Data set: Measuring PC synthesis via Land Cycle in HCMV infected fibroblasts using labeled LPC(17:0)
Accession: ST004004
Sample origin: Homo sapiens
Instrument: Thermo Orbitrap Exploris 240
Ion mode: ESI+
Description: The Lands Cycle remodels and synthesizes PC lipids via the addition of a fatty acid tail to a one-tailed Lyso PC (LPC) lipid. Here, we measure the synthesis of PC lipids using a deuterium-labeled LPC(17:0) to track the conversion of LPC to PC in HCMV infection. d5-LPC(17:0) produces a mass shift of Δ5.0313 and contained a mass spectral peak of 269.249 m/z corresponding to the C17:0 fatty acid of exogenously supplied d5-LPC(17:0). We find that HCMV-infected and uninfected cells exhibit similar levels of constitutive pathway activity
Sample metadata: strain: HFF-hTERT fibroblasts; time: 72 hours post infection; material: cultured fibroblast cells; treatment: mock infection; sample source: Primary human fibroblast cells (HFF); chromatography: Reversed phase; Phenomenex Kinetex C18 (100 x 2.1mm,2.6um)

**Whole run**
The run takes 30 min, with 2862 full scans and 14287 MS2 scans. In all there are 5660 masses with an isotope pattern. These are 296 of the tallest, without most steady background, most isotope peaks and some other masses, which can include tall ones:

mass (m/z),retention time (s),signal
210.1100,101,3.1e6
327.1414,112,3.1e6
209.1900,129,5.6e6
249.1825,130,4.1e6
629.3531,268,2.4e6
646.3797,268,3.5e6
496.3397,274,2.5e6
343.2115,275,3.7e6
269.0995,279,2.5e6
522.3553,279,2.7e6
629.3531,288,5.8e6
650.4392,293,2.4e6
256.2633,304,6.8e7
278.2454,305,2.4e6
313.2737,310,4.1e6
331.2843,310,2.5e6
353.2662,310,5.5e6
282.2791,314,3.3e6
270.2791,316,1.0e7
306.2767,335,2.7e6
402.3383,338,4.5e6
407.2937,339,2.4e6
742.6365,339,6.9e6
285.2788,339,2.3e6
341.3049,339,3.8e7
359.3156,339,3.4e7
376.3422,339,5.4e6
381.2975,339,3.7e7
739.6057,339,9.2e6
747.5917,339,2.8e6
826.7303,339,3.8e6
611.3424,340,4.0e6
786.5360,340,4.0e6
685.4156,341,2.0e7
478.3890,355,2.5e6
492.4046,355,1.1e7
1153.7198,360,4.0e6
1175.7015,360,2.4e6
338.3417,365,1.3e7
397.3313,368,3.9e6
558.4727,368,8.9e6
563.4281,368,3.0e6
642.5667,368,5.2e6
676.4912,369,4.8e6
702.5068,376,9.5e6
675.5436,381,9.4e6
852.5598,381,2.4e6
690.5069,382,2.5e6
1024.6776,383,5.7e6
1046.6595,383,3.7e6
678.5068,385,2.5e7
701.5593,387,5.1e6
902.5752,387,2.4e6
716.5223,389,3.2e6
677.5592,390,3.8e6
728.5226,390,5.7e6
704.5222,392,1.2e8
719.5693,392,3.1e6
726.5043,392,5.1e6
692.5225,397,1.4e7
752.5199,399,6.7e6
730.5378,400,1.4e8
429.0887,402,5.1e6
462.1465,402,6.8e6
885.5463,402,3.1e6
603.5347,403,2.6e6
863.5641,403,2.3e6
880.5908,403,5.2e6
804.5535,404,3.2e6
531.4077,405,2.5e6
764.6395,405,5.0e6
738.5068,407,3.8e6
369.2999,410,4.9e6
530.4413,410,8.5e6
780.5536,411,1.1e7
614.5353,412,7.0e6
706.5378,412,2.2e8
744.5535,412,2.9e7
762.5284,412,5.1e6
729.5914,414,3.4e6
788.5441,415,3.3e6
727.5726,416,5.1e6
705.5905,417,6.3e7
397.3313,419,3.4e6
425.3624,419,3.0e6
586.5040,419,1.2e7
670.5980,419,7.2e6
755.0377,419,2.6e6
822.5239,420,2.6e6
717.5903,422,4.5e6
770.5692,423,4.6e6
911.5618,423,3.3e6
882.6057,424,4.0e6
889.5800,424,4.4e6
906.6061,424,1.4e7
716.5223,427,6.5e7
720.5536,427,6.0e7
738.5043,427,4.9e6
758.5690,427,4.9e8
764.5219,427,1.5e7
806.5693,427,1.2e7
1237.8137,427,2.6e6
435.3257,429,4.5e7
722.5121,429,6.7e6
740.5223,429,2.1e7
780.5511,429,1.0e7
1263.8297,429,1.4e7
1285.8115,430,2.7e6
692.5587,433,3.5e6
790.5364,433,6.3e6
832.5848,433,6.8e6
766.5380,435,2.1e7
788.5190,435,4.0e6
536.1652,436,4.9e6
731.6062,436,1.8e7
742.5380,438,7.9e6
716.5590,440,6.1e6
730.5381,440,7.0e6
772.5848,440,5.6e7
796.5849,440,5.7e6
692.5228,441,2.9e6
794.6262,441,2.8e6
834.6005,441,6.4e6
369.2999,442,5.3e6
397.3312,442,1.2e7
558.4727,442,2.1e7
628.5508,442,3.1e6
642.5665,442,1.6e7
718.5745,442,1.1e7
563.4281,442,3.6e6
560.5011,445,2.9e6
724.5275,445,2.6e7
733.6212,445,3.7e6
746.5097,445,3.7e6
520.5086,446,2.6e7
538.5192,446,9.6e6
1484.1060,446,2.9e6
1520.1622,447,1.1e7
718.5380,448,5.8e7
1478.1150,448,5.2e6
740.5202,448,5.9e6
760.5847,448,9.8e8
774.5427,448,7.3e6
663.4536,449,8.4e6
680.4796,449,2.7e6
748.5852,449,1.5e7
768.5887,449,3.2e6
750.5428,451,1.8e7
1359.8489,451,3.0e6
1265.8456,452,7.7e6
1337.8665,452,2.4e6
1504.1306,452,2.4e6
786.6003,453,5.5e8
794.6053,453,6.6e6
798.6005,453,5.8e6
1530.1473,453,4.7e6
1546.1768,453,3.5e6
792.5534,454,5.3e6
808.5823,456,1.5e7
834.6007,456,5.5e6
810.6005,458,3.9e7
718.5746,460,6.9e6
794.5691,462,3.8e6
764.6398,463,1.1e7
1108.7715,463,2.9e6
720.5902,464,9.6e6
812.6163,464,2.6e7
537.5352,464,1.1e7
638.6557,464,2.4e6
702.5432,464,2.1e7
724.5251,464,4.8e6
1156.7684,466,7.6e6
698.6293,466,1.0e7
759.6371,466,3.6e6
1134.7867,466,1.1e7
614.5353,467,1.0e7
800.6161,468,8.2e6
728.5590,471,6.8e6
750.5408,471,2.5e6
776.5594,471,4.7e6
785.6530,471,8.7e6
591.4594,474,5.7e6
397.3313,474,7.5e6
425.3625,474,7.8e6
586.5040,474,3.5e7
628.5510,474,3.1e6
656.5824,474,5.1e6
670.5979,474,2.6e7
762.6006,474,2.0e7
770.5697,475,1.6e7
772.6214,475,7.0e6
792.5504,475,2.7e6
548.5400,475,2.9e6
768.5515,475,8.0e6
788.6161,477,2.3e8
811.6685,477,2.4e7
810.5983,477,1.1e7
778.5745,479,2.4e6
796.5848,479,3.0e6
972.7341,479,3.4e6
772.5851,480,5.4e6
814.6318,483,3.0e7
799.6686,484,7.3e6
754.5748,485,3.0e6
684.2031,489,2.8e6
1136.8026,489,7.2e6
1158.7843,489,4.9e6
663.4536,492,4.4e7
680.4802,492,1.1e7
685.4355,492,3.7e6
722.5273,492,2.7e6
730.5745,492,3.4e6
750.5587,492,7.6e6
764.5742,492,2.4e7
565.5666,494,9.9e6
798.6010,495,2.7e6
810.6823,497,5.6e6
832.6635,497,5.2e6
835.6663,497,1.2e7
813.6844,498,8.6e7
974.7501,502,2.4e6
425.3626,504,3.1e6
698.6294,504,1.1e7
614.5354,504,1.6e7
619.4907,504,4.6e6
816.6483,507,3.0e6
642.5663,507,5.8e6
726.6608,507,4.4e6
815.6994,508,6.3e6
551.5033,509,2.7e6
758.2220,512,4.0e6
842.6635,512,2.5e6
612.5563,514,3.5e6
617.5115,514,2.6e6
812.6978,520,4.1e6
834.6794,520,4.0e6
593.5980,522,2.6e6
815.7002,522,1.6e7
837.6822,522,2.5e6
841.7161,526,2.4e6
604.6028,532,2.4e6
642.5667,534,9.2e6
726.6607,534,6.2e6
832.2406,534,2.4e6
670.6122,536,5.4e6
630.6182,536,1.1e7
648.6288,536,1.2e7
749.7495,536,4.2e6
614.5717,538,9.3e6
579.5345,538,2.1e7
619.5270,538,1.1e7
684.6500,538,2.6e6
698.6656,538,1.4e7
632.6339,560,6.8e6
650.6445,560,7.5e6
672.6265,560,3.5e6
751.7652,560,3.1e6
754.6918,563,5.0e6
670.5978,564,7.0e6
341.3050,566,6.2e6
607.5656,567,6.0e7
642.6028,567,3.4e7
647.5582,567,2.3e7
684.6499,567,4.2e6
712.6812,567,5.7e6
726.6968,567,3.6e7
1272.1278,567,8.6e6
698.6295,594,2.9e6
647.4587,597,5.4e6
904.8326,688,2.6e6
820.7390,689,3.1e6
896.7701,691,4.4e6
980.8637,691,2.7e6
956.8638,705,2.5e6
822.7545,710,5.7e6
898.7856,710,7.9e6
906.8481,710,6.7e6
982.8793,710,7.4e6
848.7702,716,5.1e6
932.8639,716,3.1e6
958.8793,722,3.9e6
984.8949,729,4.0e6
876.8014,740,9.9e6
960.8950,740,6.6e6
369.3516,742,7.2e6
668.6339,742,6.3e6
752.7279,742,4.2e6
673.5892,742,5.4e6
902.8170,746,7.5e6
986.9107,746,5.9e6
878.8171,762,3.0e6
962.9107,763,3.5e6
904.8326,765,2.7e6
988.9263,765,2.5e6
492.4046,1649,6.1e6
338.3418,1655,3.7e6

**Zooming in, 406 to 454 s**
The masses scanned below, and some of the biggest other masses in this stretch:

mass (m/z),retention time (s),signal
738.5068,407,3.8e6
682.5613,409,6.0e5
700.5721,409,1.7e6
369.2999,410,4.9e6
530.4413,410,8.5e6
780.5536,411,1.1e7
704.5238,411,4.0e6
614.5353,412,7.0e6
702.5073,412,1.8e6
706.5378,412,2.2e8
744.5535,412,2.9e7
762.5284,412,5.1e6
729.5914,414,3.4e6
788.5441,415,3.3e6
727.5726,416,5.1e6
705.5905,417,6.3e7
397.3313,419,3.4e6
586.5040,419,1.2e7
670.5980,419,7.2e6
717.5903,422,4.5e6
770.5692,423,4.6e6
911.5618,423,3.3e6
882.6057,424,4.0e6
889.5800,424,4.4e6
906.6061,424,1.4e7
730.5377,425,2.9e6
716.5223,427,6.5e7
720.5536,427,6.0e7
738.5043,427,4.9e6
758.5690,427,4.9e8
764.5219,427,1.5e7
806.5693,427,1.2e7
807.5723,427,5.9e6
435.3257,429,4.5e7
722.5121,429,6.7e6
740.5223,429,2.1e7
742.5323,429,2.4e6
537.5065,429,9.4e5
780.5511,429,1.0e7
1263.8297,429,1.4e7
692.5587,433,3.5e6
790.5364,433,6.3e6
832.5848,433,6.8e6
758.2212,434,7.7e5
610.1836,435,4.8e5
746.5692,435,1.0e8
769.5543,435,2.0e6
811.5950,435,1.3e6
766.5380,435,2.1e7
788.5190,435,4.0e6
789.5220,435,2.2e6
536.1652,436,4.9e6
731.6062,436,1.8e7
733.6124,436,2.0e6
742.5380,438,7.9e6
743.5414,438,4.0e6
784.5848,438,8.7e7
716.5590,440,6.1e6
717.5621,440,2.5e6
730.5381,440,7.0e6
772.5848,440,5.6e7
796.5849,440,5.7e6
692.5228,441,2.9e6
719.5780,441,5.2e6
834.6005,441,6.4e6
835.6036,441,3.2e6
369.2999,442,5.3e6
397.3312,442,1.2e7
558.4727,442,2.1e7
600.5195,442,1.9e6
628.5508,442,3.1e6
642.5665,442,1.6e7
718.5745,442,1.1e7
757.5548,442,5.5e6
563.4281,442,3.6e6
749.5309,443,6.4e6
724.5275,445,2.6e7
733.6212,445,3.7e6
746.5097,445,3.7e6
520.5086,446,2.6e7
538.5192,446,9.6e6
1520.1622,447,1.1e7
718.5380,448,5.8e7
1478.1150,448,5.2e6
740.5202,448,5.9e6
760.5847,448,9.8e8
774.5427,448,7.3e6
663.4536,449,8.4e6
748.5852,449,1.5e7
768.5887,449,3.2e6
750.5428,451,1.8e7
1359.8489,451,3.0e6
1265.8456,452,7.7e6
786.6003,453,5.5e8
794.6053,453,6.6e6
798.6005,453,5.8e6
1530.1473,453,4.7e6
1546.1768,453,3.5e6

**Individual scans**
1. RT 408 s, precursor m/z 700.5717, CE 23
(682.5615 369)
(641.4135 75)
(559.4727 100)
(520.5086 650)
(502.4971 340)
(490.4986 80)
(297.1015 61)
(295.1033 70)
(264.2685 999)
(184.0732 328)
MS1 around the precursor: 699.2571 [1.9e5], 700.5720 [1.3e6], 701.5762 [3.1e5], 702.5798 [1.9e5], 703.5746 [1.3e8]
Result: [M+H]+ of HexCer 18:1;O2/16:0, C40H77NO8 (rule-based lipid annotation).
Peak formulas, by exact mass: 682.5615 C40H76NO7+ loss of H2O; 520.5086 C34H66NO2+; 502.4971 C34H64NO+; 490.4986 C33H64NO+; 264.2685 C18H34N+

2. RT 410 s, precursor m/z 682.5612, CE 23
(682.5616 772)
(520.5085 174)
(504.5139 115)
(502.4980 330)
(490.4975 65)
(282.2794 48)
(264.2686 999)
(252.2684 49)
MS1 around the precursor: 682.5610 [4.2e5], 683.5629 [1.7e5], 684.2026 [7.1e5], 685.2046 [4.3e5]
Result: Elutes with scan 1, and together they fit one molecule, C40H77NO8, as [M+H]+ there and [M+H-H2O]+ here. So this ion is probably C40H76NO7+.
Peak formulas, by exact mass: 682.5616 precursor; 520.5085 C34H66NO2+; 504.5139 C34H66NO+; 502.4980 C34H64NO+; 490.4975 C33H64NO+; 282.2794 C18H36NO+; 264.2686 C18H34N+; 252.2684 C17H34N+

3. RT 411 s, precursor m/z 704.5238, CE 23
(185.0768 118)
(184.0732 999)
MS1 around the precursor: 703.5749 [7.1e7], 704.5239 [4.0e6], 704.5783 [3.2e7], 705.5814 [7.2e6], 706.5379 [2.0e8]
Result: Likely formula C38H74NO8P ([M+H]+, ion C38H75NO8P+). (p = 1.00). Likely class: Glycerophospholipids.
Peak formulas, by exact mass: 184.0732 C5H15NO4P+

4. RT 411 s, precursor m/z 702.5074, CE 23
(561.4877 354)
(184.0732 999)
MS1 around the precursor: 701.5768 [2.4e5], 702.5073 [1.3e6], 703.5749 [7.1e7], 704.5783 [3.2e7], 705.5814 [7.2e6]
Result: Ion formula C38H73NO8P+; adduct and structure open. (p = 0.99). Likely class: Glycerophospholipids.
Peak formulas, by exact mass: 561.4877 C36H65O4+; 184.0732 C5H15NO4P+

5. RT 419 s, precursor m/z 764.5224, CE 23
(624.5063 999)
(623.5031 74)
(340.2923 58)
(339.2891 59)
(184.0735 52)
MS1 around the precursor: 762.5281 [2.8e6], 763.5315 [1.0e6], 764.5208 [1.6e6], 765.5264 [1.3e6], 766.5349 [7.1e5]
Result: Ion formula C43H75NO8P+; adduct and structure open.

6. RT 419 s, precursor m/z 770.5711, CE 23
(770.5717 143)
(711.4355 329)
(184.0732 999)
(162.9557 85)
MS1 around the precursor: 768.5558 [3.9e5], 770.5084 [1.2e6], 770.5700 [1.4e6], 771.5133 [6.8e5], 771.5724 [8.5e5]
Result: Best ion formula, uncertain: C43H81NO8P+. (p = 0.81).
Peak formulas, by exact mass: 770.5717 precursor; 184.0732 C5H15NO4P+

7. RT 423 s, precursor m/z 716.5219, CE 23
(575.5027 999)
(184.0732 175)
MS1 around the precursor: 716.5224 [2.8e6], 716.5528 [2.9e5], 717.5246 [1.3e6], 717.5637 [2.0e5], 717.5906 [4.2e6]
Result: Ion formula C39H75NO8P+; adduct and structure open. (p = 1.00). Likely class: Glycerophospholipids.
Peak formulas, by exact mass: 575.5027 C37H67O4+; 184.0732 C5H15NO4P+

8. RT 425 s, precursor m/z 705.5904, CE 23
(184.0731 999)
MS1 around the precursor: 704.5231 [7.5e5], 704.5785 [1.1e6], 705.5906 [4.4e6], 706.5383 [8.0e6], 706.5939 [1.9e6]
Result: Ion formula C39H82N2O6P+; adduct and structure open. (p = 1.00). Likely class: Sphingolipids.
Peak formulas, by exact mass: 184.0731 C5H15NO4P+

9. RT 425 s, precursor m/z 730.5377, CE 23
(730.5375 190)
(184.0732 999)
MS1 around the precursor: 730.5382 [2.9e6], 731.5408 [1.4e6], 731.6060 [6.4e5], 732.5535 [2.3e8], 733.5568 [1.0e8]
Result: Likely formula C40H76NO8P ([M+H]+, ion C40H77NO8P+). (p = 0.91). Likely class: Glycerophospholipids.
Peak formulas, by exact mass: 730.5375 precursor; 184.0732 C5H15NO4P+

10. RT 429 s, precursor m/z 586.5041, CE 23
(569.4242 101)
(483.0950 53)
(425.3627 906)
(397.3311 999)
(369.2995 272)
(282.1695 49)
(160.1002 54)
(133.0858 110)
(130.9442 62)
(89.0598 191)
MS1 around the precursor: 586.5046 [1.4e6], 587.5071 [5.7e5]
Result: Best ion formula, uncertain: C34H68NO6+.
Peak formulas, by exact mass: 425.3627 C26H49O4+; 397.3311 C24H45O4+; 369.2995 C22H41O4+; 282.1695 C15H24NO4+

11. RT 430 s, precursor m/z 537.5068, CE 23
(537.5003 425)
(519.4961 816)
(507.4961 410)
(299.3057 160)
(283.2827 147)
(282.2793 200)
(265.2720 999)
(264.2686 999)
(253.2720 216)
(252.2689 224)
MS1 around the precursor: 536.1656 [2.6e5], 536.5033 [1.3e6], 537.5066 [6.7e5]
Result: Ion formula C34H66NO3+; adduct and structure open. The selected precursor is its M+1 isotope peak.

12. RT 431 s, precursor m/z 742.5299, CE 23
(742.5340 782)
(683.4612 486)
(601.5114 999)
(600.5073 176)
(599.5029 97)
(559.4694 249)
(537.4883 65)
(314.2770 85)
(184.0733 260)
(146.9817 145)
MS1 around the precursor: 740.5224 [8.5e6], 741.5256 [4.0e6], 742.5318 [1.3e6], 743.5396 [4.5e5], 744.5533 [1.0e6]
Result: Best ion formula, uncertain: C41H75NO8P+. The selected precursor is its M+2 isotope peak. (p = 0.67)

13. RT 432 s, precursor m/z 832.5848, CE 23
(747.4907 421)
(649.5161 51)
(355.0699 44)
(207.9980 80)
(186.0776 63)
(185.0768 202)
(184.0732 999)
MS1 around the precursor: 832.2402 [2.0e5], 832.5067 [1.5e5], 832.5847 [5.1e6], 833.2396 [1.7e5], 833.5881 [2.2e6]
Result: Level 3: PC 40:7 | C48H82NO8P | [M+H]+. Only the total of carbons and double bonds is known.
Peak formulas, by exact mass: 649.5161 C36H74O7P+; 184.0732 C5H15NO4P+

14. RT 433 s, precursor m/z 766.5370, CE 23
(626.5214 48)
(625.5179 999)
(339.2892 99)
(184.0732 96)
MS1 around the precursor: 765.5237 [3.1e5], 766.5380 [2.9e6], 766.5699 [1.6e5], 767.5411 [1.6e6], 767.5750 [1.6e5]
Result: Ion formula C43H77NO8P+; adduct and structure open. (p = 1.00).
Peak formulas, by exact mass: 625.5179 C41H69O4+; 339.2892 C21H39O3+; 184.0732 C5H15NO4P+

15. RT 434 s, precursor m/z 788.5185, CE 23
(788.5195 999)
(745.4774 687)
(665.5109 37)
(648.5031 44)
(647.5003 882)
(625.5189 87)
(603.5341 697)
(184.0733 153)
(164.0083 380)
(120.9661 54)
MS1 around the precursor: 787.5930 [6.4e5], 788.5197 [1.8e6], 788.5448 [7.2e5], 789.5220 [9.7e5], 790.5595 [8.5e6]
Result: Best ion formula, uncertain: C43H76NNaO8P+. (p = 0.66).
Peak formulas, by exact mass: 788.5195 precursor; 745.4774 C41H71NaO8P+ loss of C2H5N; 647.5003 C41H68NaO4+; 625.5189 C41H69O4+; 603.5341 C39H71O4+; 164.0083 C2H8NNaO4P+

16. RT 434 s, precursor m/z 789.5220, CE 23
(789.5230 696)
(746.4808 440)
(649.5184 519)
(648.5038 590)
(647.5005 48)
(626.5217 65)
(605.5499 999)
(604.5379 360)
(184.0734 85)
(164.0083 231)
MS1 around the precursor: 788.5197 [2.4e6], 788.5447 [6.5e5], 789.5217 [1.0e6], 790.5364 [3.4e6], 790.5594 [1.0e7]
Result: Best ion formula, uncertain: C43H76NNaO8P+. (p = 0.80) Likely class: Glycerophospholipids. The selected precursor is its M+1 isotope peak.

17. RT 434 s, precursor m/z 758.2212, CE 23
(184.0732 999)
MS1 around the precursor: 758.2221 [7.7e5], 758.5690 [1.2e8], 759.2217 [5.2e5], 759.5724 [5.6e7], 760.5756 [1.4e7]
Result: Likely siloxane background ion. A better scan would help confirm this. (p = 0.93) The spectrum may be mixed.

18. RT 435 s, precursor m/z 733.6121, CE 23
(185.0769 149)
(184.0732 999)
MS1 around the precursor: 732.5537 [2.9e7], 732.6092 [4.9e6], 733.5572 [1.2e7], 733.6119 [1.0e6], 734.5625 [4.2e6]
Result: Ion formula C41H84N2O6P+; adduct and structure open. The selected precursor is its M+2 isotope peak. (p = 0.94) The spectrum may be mixed.

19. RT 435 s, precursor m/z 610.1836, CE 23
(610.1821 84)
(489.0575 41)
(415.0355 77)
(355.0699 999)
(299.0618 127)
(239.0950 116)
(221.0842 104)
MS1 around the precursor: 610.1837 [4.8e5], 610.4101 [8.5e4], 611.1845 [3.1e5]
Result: Likely siloxane background ion. (p = 0.95)

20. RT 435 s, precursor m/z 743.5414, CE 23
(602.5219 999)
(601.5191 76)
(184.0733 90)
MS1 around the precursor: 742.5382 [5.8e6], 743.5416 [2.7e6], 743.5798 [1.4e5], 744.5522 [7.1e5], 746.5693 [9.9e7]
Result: Ion formula C41H77NO8P+; adduct and structure open. The selected precursor is its M+1 isotope peak.

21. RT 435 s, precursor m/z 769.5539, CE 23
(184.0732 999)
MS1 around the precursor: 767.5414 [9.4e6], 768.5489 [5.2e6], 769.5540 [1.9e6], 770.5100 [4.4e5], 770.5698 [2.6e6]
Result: Best ion formula, uncertain: C41H80NNaO8P+. (p = 0.90) Likely class: Glycerophospholipids. The selected precursor is its M+1 isotope peak.

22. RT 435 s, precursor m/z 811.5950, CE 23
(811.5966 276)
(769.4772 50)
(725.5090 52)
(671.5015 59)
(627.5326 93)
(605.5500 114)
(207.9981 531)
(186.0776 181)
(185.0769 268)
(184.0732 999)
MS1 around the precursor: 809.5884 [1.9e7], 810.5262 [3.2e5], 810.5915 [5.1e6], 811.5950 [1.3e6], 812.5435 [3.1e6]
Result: Ion formula C45H84N2O8P+; adduct and structure open. This ion alone may not settle the call. (p = 0.92).
Peak formulas, by exact mass: 811.5966 precursor; 671.5015 C38H72O7P+; 627.5326 C41H71O4+; 605.5500 C39H73O4+; 184.0732 C5H15NO4P+

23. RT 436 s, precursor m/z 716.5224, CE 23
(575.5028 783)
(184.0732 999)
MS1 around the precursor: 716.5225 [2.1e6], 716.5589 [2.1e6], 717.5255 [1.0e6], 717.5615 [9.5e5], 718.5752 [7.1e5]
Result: Ion formula C39H75NO8P+; adduct and structure open. (p = 0.99). Likely class: Glycerophospholipids.
Peak formulas, by exact mass: 575.5028 C37H67O4+; 184.0732 C5H15NO4P+

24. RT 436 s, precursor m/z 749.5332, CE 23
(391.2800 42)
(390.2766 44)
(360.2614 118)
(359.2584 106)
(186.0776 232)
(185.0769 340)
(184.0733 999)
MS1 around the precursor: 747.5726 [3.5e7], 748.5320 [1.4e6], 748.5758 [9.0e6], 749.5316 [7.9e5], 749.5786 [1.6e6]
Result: Ion formula C43H75NO7P+; adduct and structure open. (p = 0.94) Likely class: Glycerophospholipids. The selected precursor is its M+1 isotope peak. The spectrum may be mixed.

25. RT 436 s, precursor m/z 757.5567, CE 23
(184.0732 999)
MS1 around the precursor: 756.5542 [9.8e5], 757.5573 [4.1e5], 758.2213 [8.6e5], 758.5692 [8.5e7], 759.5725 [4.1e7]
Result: Best ion formula, uncertain: C42H79NO8P+. The spectrum may be mixed.

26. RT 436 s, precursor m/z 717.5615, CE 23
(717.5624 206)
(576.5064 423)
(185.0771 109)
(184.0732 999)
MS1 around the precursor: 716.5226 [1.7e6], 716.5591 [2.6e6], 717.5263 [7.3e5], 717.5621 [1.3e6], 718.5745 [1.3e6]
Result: Probably PC O-32:2, C40H78NO7P, as [M+H]+. The selected precursor is its M+1 isotope peak. (p = 0.82)

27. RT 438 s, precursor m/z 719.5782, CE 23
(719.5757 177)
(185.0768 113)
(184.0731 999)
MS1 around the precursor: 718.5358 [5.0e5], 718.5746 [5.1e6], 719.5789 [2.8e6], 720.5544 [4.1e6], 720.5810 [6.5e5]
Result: Probably PC O-32:1, C40H80NO7P, as [M+H]+. The selected precursor is its M+1 isotope peak. (p = 0.81)

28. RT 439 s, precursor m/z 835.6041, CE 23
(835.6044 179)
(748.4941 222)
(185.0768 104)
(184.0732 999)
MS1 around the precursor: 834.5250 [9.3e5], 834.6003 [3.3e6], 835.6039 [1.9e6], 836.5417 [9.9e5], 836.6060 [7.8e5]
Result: Probably PC 40:6, C48H84NO8P, as [M+H]+. The selected precursor is its M+1 isotope peak. (p = 0.86)

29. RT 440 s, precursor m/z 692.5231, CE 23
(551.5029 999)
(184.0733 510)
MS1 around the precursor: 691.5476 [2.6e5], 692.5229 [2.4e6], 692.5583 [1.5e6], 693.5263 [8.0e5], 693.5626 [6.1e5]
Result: Ion formula C37H75NO8P+; adduct and structure open. (p = 0.98). Likely class: Glycerophospholipids. A better scan would help confirm this.
Peak formulas, by exact mass: 551.5029 C35H67O4+; 184.0733 C5H15NO4P+

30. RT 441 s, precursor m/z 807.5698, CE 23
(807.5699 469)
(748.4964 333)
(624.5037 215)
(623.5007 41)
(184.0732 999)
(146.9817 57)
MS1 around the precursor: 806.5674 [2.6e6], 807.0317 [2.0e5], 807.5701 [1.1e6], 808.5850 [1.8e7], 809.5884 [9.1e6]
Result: Probably PC 38:6, C46H80NO8P, as [M+H]+. The selected precursor is its M+1 isotope peak. (p = 0.77)

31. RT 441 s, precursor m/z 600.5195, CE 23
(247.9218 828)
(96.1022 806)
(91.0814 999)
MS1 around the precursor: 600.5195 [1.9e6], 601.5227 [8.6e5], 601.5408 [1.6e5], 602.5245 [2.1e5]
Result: Ion formula C35H70NO6+; adduct and structure open. A better scan would help confirm this.

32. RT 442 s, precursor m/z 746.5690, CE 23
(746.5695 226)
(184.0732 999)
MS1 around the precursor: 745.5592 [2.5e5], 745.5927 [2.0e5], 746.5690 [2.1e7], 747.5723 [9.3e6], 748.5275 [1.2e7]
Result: Likely formula C41H80NO8P ([M+H]+, ion C41H81NO8P+). (p = 0.81). Likely class: Glycerophospholipids. A better scan would help confirm this.
Peak formulas, by exact mass: 746.5695 precursor; 184.0732 C5H15NO4P+

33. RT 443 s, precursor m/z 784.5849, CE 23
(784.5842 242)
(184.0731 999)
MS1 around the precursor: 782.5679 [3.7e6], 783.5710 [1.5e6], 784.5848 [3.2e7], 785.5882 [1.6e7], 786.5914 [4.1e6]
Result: Likely formula C44H82NO8P ([M+H]+, ion C44H83NO8P+). A better scan would help confirm this. (p = 0.85).
Peak formulas, by exact mass: 784.5842 precursor; 184.0731 C5H15NO4P+

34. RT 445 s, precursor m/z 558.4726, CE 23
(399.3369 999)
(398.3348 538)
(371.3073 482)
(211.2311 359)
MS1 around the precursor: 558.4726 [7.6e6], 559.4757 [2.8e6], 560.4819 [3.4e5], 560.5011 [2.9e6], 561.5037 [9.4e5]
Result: Ion formula C32H64NO6+; adduct and structure open. A better scan would help confirm this.

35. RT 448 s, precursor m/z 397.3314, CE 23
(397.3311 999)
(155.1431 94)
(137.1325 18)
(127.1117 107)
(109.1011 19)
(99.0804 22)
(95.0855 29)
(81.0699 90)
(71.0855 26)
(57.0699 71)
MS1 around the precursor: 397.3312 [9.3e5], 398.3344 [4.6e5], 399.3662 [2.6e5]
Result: Ion formula C24H45O4+; adduct and structure open. (p = 0.99).
Structure candidates for C24H46O5 [M+H-H2O]+, most likely first: 18% [2-(hydroxymethyl)-2-(octanoyloxymethyl)butyl] decanoate, CCCCCCCCCC(=O)OCC(CC)(CO)COC(=O)CCCCCCC; 82% not listed
Peak formulas, by exact mass: 397.3311 precursor; 155.1431 C10H19O+; 137.1325 C10H17+; 127.1117 C8H15O+; 109.1011 C8H13+; 99.0804 C6H11O+; 95.0855 C7H11+; 81.0699 C6H9+; 71.0855 C5H11+; 57.0699 C4H9+

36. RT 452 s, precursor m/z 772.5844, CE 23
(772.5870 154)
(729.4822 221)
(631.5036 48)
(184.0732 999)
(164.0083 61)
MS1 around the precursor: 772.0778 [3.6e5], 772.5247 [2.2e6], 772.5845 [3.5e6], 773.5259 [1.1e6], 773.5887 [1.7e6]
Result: Ion formula C43H83NO8P+; adduct and structure open. (p = 1.00). Likely class: Glycerophospholipids.
Peak formulas, by exact mass: 772.5870 precursor; 184.0732 C5H15NO4P+

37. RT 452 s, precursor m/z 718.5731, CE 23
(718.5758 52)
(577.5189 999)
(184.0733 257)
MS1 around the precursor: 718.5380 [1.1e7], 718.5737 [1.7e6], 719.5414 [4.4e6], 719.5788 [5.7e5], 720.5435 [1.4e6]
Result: Likely formula C40H80NO7P ([M+H]+, ion C40H81NO7P+). (p = 0.90) Likely class: Glycerophospholipids. A better scan would help confirm this. The spectrum may be mixed.
Peak formulas, by exact mass: 718.5758 precursor; 577.5189 C37H69O4+; 184.0733 C5H15NO4P+

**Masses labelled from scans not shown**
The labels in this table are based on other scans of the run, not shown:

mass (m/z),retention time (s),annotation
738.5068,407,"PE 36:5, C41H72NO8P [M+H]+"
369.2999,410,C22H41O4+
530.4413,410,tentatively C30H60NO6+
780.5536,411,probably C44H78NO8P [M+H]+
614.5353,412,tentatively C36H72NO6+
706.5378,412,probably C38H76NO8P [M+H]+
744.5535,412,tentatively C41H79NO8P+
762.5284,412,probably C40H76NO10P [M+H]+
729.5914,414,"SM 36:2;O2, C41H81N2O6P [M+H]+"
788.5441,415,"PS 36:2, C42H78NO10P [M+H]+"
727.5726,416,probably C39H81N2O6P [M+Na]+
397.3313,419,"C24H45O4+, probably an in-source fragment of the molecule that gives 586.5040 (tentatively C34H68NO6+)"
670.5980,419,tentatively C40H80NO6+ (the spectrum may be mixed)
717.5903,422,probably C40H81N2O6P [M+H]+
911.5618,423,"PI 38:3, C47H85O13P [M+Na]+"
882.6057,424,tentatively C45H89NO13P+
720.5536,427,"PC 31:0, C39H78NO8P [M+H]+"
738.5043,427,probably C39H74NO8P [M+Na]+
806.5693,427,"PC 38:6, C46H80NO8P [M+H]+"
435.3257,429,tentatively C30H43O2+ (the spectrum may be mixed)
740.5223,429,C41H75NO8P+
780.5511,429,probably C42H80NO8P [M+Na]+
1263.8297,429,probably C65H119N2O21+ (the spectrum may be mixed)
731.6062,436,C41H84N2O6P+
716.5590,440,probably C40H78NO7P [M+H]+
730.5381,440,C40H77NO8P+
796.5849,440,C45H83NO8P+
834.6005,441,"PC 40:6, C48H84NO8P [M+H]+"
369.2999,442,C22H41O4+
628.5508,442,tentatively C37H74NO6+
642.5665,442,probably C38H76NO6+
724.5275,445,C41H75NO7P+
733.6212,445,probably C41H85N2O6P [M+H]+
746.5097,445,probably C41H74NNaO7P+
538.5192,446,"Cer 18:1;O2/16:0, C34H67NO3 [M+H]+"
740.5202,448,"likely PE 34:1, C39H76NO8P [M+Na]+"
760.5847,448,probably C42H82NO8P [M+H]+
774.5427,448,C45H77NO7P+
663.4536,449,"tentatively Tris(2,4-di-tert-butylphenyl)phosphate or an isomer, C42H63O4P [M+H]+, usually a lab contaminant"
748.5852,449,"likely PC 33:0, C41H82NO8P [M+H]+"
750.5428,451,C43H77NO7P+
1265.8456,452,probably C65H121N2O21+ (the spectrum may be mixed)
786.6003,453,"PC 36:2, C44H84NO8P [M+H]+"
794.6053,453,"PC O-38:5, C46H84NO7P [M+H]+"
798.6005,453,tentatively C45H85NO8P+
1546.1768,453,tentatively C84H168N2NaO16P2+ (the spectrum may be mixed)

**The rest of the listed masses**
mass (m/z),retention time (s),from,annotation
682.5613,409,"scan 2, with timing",probably [M+H-H2O]+ of the molecule that gives 700.5721 (HexCer 18:1;O2/16:0)
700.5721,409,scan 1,"HexCer 18:1;O2/16:0, C40H77NO8 [M+H]+"
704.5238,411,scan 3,probably C38H74NO8P [M+H]+
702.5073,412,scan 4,C38H73NO8P+
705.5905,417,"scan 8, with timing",probably [M+H]+ of the molecule that gives 727.5726 (C39H81N2O6P)
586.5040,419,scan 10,tentatively C34H68NO6+
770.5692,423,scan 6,tentatively C43H81NO8P+
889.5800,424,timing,probably [M+H]+ of the molecule that gives 911.5618 (PI 38:3)
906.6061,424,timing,probably [M+NH4]+ of the molecule that gives 911.5618 (PI 38:3)
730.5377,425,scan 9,probably C40H76NO8P [M+H]+
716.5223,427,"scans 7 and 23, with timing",probably [M+H]+ of the molecule that gives 738.5043 (C39H74NO8P)
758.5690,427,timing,probably [M+H]+ of the molecule that gives 780.5511 (C42H80NO8P)
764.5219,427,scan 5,probably C43H75NO8P+
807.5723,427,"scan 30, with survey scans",probably an isotope peak of 806.5693
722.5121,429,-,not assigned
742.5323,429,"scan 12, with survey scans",probably an isotope peak of 740.5223
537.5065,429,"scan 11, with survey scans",probably an isotope peak of 536.5035
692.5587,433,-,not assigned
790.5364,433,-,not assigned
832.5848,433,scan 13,"PC 40:7, C48H82NO8P [M+H]+"
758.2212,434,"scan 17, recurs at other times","probably a siloxane background ion (perhaps background, or a peak's tail)"
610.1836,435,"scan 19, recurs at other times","probably a siloxane background ion (perhaps background, or a peak's tail)"
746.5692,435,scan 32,probably C41H80NO8P [M+H]+
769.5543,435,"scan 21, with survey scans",probably an isotope peak of 766.5380
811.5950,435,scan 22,probably C45H84N2O8P+
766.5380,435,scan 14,C43H77NO8P+
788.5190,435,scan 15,tentatively C43H76NNaO8P+
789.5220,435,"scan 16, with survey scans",probably an isotope peak of 788.5190
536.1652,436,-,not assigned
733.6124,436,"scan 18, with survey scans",probably an isotope peak of 731.6062
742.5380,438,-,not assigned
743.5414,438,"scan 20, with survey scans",probably an isotope peak of 742.5380
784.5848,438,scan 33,probably C44H82NO8P [M+H]+
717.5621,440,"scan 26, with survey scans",probably an isotope peak of 716.5590
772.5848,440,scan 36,C43H83NO8P+
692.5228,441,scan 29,probably C37H75NO8P+
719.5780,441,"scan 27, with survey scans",probably an isotope peak of 718.5745
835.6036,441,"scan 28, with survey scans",probably an isotope peak of 834.6005
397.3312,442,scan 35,C24H45O4+
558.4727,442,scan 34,probably C32H64NO6+
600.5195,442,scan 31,probably C35H70NO6+
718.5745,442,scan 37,probably C40H80NO7P [M+H]+ (the spectrum may be mixed)
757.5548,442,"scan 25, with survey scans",probably an isotope peak of 756.5513
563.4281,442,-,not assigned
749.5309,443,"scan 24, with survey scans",probably an isotope peak of 748.5276
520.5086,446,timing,probably [M+H-H2O]+ of the molecule that gives 538.5192 (Cer 18:1;O2/16:0)
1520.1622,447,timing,probably [2M+H]+ of the molecule that gives 760.5847 (C42H82NO8P)
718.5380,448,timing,probably [M+H]+ of the molecule that gives 740.5202 (likely PE 34:1)
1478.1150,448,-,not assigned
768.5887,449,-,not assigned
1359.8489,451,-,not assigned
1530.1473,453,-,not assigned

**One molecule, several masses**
- At 409 s, 2 masses probably come from one molecule, HexCer 18:1;O2/16:0 (C40H77NO8): 700.5721 [M+H]+ and 682.5613 [M+H-H2O]+.
- At 416 s, 2 masses probably come from one molecule, C39H81N2O6P: 727.5726 [M+Na]+ and 705.5905 [M+H]+.
- At 423 s, 3 masses probably come from one molecule, PI 38:3 (C47H85O13P): 911.5618 [M+Na]+, 889.5800 [M+H]+ and 906.6061 [M+NH4]+.
- At 427 s, 2 masses probably come from one molecule, C39H74NO8P: 738.5043 [M+Na]+ and 716.5223 [M+H]+.
- At 429 s, 2 masses probably come from one molecule, C42H80NO8P: 780.5511 [M+Na]+ and 758.5690 [M+H]+.
- At 446 s, 2 masses probably come from one molecule, Cer 18:1;O2/16:0 (C34H67NO3): 538.5192 [M+H]+ and 520.5086 [M+H-H2O]+.
- At 448 s, 2 masses probably come from one molecule, likely PE 34:1 (C39H76NO8P): 740.5202 [M+Na]+ and 718.5380 [M+H]+.
- At 448 s, 2 masses probably come from one molecule, C42H82NO8P: 760.5847 [M+H]+ and 1520.1622 [2M+H]+.